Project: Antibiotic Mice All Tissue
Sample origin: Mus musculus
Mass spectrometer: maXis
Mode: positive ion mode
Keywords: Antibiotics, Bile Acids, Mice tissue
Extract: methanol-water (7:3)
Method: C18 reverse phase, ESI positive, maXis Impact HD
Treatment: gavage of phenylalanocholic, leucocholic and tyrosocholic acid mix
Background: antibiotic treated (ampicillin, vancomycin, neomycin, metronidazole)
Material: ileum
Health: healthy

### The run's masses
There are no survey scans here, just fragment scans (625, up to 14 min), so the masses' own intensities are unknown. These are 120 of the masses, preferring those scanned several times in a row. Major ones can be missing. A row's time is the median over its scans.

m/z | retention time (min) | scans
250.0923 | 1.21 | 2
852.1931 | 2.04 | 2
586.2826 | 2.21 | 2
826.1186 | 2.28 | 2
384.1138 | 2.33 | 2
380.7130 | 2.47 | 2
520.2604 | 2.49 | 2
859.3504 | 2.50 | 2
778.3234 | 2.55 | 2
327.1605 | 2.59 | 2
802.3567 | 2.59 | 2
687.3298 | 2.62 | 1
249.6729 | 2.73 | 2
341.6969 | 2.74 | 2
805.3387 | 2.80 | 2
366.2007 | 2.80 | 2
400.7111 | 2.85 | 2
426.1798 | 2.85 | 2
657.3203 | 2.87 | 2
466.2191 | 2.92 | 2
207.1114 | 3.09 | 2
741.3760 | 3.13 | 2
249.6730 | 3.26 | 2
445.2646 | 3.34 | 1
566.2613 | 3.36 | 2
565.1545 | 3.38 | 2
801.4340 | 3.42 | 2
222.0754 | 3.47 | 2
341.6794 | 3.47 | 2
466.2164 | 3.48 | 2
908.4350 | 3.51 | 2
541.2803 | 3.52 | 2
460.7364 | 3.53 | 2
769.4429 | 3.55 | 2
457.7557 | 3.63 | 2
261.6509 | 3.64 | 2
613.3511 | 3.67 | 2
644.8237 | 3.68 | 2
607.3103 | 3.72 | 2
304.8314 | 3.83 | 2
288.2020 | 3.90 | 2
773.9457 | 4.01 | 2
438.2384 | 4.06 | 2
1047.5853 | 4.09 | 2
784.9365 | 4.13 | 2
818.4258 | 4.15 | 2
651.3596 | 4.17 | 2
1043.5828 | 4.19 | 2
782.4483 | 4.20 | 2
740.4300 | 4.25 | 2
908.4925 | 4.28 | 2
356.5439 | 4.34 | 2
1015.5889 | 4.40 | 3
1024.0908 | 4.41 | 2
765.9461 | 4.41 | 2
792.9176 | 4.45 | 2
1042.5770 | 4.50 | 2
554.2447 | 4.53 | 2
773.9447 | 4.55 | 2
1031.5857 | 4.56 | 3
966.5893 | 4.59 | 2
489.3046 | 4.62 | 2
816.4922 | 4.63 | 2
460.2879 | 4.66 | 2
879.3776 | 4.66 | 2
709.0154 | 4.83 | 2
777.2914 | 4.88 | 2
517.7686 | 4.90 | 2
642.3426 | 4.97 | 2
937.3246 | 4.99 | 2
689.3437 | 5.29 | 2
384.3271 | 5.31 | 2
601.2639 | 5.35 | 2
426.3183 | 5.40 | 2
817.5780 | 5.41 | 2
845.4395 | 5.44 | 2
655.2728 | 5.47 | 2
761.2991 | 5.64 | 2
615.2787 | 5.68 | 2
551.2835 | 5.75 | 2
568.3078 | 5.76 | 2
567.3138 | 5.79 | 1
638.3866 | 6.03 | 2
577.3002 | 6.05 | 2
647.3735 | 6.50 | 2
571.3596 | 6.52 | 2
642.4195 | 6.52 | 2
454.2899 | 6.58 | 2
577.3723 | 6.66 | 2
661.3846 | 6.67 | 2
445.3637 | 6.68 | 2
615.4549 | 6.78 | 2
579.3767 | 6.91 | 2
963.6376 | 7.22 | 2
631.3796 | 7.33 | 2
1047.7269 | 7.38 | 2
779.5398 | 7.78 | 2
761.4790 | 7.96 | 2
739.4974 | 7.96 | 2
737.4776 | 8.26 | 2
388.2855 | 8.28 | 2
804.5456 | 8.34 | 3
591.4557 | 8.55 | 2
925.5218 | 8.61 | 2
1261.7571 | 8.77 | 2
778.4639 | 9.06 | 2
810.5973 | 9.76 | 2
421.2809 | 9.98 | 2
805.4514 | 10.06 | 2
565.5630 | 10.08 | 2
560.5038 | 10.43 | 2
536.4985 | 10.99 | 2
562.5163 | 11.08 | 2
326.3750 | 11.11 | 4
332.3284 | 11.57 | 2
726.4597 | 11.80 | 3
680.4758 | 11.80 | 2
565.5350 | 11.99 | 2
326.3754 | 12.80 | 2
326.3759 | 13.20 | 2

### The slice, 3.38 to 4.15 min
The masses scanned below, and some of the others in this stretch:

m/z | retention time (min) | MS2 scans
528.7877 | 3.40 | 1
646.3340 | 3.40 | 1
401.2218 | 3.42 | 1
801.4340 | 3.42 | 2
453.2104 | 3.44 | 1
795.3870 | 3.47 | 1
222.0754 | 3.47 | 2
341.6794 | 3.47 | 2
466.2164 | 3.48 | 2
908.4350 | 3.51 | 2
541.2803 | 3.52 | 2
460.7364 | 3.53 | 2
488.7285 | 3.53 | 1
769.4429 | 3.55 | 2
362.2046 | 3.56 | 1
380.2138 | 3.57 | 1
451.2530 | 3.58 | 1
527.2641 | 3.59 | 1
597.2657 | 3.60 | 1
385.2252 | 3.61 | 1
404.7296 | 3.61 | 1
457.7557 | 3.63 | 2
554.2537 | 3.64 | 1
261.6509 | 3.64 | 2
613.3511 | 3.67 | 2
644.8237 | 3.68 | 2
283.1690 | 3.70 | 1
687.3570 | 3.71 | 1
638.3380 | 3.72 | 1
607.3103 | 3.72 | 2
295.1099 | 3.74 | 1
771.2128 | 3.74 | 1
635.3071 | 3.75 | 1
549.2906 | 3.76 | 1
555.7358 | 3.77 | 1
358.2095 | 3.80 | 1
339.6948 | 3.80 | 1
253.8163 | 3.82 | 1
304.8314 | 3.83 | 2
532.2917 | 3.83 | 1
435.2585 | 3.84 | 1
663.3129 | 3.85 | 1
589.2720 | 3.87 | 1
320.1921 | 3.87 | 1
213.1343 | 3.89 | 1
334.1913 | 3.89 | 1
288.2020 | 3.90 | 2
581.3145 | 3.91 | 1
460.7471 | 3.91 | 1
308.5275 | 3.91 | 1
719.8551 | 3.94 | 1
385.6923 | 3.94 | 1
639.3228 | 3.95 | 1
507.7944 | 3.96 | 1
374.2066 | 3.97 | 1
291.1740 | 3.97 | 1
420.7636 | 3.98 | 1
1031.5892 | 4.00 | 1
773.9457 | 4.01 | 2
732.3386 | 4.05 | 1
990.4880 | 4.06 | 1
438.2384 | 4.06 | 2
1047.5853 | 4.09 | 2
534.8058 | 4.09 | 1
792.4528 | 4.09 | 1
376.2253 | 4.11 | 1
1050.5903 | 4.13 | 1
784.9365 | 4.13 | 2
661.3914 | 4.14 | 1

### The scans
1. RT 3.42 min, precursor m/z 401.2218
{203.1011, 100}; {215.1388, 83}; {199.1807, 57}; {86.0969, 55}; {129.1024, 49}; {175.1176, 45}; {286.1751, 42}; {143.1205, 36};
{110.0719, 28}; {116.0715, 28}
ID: By mass alone: 116.0715 C5H10NO2+, 86.0969 C5H12N+. Often a marker: 86.0969 (leucine or isoleucine immonium); isomers are possible.

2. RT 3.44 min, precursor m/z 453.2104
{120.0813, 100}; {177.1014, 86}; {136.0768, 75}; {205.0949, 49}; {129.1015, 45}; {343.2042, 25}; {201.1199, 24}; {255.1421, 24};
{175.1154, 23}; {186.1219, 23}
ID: By mass alone: 120.0813 C8H10N+. Often a marker: 120.0813 (phenylalanine immonium); isomers are possible.

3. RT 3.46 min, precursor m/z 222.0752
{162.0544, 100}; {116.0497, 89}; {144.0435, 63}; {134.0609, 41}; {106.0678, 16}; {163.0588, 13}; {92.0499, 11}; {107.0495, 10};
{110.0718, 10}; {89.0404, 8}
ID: Likely formula C11H11NO4 ([M+H]+, ion C11H12NO4+). Estimated probability 0.98. Likely class: Indoles and derivatives.
Peak assignments:
92.0499 = C6H6N+
107.0495 = C7H7O+
116.0497 = C8H6N+
134.0609 = C8H8NO+ (C3H4O3 lost)
144.0435 = C9H6NO+ (C2H6O3 lost)
162.0544 = C9H8NO2+ (C2H4O2 lost)
Candidates for C11H11NO4 [M+H]+, with the chance of each:
3,5-dihydroxy-3-(2-oxopropyl)-1H-indol-2-one, CC(=O)CC1(O)C(=O)Nc2ccc(O)cc21, p=0.22
Methyl 5-hydroxyoxindole-3-acetate, COC(=O)CC1C(=O)Nc2ccc(O)cc21, p=0.16
(7-hydroxy-2-oxo-3,4-dihydro-1H-quinolin-3-yl) acetate, CC(=O)OC1Cc2ccc(O)cc2NC1=O, p=0.03
none of these, p=0.59

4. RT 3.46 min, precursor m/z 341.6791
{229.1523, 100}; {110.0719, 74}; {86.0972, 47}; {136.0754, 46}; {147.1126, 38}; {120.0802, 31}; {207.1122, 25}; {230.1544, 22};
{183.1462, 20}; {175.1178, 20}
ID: By mass alone: 86.0972 C5H12N+. Often a marker: 86.0972 (leucine or isoleucine immonium); isomers are possible.

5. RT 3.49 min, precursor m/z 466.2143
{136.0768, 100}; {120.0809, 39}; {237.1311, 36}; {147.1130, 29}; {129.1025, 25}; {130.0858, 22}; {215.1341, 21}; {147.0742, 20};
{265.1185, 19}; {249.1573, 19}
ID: By mass alone: 120.0809 C8H10N+. Often a marker: 120.0809 (phenylalanine immonium); isomers are possible.

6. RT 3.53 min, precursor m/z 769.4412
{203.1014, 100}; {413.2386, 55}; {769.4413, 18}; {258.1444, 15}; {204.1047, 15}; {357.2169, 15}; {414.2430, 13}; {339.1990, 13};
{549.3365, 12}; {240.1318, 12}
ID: Tentative composition C35H61N8O11+. Estimated probability 0.69.

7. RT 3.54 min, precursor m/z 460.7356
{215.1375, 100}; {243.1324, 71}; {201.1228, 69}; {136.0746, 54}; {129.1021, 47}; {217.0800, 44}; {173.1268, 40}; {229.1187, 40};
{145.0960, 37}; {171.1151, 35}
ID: Unknown.

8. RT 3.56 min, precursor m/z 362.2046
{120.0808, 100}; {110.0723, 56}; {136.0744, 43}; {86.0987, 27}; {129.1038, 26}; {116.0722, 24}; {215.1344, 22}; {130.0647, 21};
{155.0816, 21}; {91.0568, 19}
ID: Likely formula C19H27N3O4 ([M+H]+, ion C19H28N3O4+). This scan alone may not settle the call. Estimated probability 0.71.
Peak assignments:
120.0808 = C8H10N+
130.0647 = C9H8N+
136.0744 = C8H10NO+
155.0816 = C7H11N2O2+

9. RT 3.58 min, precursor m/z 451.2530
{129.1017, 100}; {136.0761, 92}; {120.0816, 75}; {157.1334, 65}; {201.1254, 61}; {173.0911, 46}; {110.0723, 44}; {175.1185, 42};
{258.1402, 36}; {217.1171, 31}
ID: No annotation.

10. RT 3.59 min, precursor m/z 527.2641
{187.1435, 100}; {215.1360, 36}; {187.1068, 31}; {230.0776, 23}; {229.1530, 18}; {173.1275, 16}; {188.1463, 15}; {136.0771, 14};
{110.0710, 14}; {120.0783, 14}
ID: No annotation.

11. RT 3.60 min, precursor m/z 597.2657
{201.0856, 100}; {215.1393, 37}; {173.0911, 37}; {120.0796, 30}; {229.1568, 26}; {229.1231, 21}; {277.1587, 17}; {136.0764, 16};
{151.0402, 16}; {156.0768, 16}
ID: Unassigned.

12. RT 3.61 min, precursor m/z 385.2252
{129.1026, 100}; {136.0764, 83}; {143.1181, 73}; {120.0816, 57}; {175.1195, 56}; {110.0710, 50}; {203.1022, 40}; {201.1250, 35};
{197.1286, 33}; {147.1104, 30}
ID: Unassigned.

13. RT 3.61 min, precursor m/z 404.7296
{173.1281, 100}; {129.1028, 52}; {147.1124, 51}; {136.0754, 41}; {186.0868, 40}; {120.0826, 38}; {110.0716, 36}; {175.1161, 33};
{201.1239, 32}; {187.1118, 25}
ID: By mass alone: 129.1028 C6H13N2O+.

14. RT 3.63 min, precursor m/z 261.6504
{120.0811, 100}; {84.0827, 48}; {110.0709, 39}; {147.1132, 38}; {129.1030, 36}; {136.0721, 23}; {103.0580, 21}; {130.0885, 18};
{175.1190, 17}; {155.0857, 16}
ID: No annotation.

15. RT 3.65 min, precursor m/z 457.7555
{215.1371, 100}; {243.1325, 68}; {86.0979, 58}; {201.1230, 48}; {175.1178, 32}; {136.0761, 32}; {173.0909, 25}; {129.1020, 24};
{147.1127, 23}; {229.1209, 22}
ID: No annotation.

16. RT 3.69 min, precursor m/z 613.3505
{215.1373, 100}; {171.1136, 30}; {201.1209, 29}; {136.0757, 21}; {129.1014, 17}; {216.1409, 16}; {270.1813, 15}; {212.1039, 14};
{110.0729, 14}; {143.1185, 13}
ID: Tentative composition C28H49N6O9+. This spectrum alone may not be enough to confirm it. Estimated probability 0.63.
Peak assignments:
129.1014 = C6H13N2O+
136.0757 = C8H10NO+
143.1185 = C7H15N2O+
171.1136 = C8H15N2O2+
215.1373 = C10H19N2O3+
270.1813 = C13H24N3O3+

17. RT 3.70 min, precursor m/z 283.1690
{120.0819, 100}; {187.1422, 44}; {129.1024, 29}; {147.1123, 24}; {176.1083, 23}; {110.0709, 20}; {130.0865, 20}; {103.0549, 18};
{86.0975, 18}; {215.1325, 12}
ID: By mass alone: 86.0975 C5H12N+. Often a marker: 86.0975 (leucine or isoleucine immonium); isomers are possible.

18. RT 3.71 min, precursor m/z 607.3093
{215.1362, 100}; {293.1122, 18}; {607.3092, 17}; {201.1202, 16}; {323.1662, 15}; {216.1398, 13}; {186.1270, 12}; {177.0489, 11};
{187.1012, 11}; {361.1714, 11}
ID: No annotation.

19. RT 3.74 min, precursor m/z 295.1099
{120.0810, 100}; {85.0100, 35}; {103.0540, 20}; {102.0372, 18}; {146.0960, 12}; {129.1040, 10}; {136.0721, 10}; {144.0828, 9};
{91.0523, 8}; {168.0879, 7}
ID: By mass alone: 146.0960 C10H12N+, 120.0810 C8H10N+, 103.0540 C8H7+. Often a marker: 120.0810 (phenylalanine immonium); isomers are possible. Formula candidates: C14H19N2O3S+, score 0.43.

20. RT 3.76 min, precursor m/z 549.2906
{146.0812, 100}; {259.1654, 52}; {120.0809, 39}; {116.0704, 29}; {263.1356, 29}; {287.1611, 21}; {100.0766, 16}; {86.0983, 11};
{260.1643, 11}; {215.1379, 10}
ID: Tentative composition C27H41N4O8+. Estimated probability 0.63.
Peak assignments:
100.0766 = C5H10NO+
116.0704 = C5H10NO2+
120.0809 = C8H10N+
146.0812 = C6H12NO3+
215.1379 = C10H19N2O3+
259.1654 = C12H23N2O4+
260.1643 = C16H22NO2+

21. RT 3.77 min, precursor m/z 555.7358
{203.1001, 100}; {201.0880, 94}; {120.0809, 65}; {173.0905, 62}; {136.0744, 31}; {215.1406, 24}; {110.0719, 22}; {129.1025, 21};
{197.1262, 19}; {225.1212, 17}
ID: By mass alone: 120.0809 C8H10N+. Often a marker: 120.0809 (phenylalanine immonium); isomers are possible.

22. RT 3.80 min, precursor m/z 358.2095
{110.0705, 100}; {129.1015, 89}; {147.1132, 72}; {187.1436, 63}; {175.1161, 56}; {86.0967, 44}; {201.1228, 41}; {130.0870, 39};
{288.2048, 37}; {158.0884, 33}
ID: By mass alone: 130.0870 C6H12NO2+, 86.0967 C5H12N+. Often a marker: 86.0967 (leucine or isoleucine immonium); isomers are possible.

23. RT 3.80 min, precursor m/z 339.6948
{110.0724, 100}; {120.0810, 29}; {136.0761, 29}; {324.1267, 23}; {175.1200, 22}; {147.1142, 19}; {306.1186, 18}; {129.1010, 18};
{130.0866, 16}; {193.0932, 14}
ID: By mass alone: 120.0810 C8H10N+. Often a marker: 120.0810 (phenylalanine immonium); isomers are possible.

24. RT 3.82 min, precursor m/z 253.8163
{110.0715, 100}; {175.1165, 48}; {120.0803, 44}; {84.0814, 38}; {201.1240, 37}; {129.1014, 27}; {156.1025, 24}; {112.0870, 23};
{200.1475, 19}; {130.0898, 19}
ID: Tentative composition C3BrCl2KNO+. Much of the strong signal is not assigned to this ion.

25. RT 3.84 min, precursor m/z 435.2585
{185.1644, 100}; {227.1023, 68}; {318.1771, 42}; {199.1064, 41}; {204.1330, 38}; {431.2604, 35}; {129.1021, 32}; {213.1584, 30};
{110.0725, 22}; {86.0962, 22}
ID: By mass alone: 86.0962 C5H12N+. Often a marker: 86.0962 (leucine or isoleucine immonium); isomers are possible.

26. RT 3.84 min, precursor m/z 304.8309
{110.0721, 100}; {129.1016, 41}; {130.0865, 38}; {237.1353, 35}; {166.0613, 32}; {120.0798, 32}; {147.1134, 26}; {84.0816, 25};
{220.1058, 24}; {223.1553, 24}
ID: By mass alone: 84.0816 C5H10N+. Often a marker: 84.0816 (lysine or pipecolate immonium); isomers are possible.

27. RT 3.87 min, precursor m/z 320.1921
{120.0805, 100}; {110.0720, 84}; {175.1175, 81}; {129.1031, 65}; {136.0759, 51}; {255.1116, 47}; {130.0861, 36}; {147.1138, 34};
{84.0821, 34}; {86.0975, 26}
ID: By mass alone: 129.1031 C6H13N2O+, 120.0805 C8H10N+, 86.0975 C5H12N+. Often a marker: 120.0805 (phenylalanine immonium), 86.0975 (leucine or isoleucine immonium); isomers are possible. Formula candidates: C12H26N5O5+, score 0.34.

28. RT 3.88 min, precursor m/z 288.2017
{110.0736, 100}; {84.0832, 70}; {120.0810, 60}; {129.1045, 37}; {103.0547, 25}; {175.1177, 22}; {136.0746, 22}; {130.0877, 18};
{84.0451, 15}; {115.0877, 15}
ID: By mass alone: 84.0451 C4H6NO+.

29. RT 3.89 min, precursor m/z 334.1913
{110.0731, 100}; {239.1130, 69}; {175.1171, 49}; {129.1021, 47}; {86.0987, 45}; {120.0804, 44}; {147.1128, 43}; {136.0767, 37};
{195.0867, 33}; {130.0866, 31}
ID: By mass alone: 120.0804 C8H10N+. Often a marker: 120.0804 (phenylalanine immonium); isomers are possible.

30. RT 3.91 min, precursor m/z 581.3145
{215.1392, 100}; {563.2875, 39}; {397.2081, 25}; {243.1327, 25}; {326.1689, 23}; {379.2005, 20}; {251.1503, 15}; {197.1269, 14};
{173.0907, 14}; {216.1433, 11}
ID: No confident match or formula.

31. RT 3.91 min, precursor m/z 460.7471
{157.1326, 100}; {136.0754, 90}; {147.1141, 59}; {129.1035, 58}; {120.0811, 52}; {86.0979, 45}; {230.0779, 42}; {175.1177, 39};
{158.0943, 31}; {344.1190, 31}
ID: By mass alone: 120.0811 C8H10N+. Often a marker: 120.0811 (phenylalanine immonium); isomers are possible.

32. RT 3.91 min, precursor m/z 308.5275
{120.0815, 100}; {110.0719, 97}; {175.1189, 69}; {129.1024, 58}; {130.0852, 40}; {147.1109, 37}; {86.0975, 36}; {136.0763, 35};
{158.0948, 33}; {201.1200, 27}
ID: By mass alone: 86.0975 C5H12N+. Often a marker: 86.0975 (leucine or isoleucine immonium); isomers are possible.

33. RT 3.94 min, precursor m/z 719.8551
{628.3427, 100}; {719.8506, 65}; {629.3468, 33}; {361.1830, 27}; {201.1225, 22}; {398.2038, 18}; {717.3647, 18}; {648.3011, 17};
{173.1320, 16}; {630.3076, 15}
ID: By mass alone: 173.1320 C13H17+.

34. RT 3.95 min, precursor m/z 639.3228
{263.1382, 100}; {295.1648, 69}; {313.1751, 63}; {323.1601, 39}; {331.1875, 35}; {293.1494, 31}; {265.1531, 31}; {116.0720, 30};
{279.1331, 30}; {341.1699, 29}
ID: Tentative composition C30H47N4O11+. This scan alone may not settle the call. Estimated probability 0.67.
Peak assignments:
263.1382 = C14H19N2O3+
265.1531 = C14H21N2O3+
279.1331 = C14H19N2O4+
293.1494 = C15H21N2O4+
295.1648 = C15H23N2O4+
313.1751 = C15H25N2O5+
341.1699 = C16H25N2O6+
Candidates for C30H46N4O11 [M+H]+, with the chance of each:
CC(C)CC(NC(=O)C(NCC(=O)C(O)C(O)C(O)CO)C(C)O)C(=O)NC(Cc1ccccc1)C(=O)N1CCCC1C(=O)O (in silico), p=0.07
CCC(C)C(NC(=O)C(NCC(=O)C(O)C(O)C(O)CO)C(C)O)C(=O)NC(Cc1ccccc1)C(=O)N1CCCC1C(=O)O (in silico), p=0.04
none of these, p=0.89

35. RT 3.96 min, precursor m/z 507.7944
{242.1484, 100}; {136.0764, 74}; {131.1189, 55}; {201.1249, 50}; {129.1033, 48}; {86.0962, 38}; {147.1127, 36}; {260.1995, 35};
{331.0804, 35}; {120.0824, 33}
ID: By mass alone: 131.1189 C6H15N2O+, 86.0962 C5H12N+. Often a marker: 86.0962 (leucine or isoleucine immonium); isomers are possible.

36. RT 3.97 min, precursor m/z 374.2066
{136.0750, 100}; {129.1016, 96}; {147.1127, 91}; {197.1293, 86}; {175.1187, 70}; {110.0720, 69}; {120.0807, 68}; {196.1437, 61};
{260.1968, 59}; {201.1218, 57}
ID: By mass alone: 120.0807 C8H10N+. Often a marker: 120.0807 (phenylalanine immonium); isomers are possible. Formula candidates: C20H28N3O4+, score 0.14.

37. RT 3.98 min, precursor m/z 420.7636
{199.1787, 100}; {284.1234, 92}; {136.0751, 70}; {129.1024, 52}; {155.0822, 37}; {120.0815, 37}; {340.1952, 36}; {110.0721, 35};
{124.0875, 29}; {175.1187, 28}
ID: Not annotated.

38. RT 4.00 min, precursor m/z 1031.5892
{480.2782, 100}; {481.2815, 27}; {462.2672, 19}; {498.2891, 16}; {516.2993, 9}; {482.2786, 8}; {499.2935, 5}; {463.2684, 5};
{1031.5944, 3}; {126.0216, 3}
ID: The ion is C52H91N2O14S2+. Estimated probability 1.00. Likely class: Steroids and steroid derivatives.

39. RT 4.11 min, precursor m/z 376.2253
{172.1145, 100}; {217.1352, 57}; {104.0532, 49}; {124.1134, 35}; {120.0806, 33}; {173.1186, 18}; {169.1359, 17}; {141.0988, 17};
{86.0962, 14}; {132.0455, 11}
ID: Tentative composition C17H34N3O4S+. Estimated probability 0.51.
Peak assignments:
86.0962 = C5H12N+
104.0532 = C4H10NS+
120.0806 = C8H10N+
172.1145 = C9H18NS+
217.1352 = C10H21N2OS+
Candidates for C17H33N3O4S [M+H]+, with the chance of each:
Met-Leu-Leu, CSCCC(N)C(=O)NC(CC(C)C)C(=O)NC(CC(C)C)C(=O)O, p=0.08
Met-Ile-Leu, CCC(C)C(NC(=O)C(N)CCSC)C(=O)NC(CC(C)C)C(=O)O, p=0.06
none of these, p=0.86

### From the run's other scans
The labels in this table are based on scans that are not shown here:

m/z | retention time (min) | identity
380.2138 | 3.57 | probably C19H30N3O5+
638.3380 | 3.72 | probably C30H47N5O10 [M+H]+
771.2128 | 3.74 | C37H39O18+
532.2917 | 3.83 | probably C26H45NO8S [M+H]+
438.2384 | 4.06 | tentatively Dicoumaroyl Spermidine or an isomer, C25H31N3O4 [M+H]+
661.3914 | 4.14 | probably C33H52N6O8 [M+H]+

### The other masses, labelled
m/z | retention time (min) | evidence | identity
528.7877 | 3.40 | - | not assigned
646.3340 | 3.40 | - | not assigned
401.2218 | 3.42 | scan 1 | not assigned
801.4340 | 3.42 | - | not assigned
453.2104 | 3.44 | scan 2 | not assigned
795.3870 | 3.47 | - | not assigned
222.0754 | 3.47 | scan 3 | probably C11H11NO4 [M+H]+
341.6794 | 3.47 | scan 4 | not assigned
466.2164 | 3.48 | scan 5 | not assigned
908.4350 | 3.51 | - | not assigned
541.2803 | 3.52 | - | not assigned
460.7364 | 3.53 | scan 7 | not assigned
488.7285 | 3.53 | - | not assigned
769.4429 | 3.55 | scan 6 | tentatively C35H61N8O11+
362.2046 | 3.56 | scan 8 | probably C19H27N3O4 [M+H]+
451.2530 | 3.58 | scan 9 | not assigned
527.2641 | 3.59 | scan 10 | not assigned
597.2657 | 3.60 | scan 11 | not assigned
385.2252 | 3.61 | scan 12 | not assigned
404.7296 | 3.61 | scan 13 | not assigned
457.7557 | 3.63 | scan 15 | not assigned
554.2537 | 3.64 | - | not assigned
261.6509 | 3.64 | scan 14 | not assigned
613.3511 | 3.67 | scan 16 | tentatively C28H49N6O9+
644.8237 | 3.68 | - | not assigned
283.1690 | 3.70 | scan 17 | not assigned
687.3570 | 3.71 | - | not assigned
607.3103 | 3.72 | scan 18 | not assigned
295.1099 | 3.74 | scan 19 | not assigned
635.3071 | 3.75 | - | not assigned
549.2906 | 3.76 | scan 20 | tentatively C27H41N4O8+
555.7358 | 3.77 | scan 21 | not assigned
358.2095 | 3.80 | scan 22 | not assigned
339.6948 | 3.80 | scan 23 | not assigned
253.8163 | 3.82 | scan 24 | tentatively C3BrCl2KNO+ (the spectrum may be mixed)
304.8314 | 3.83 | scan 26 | not assigned
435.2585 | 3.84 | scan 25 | not assigned
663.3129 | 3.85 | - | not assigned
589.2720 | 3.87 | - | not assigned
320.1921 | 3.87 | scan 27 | not assigned
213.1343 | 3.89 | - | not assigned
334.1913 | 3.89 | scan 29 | not assigned
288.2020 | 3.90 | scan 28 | not assigned
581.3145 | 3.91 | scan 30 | not assigned
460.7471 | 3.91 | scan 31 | not assigned
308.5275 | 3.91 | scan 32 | not assigned
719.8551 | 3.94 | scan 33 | not assigned
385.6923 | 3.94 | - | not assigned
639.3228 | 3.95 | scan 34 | tentatively C30H47N4O11+
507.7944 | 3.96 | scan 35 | not assigned
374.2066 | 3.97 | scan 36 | not assigned
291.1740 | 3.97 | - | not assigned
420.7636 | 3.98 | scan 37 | not assigned
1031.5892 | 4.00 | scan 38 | C52H91N2O14S2+
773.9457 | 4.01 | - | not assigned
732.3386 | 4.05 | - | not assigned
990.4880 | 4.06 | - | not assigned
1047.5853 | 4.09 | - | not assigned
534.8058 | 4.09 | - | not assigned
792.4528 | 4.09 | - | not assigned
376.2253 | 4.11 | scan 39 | tentatively C17H34N3O4S+
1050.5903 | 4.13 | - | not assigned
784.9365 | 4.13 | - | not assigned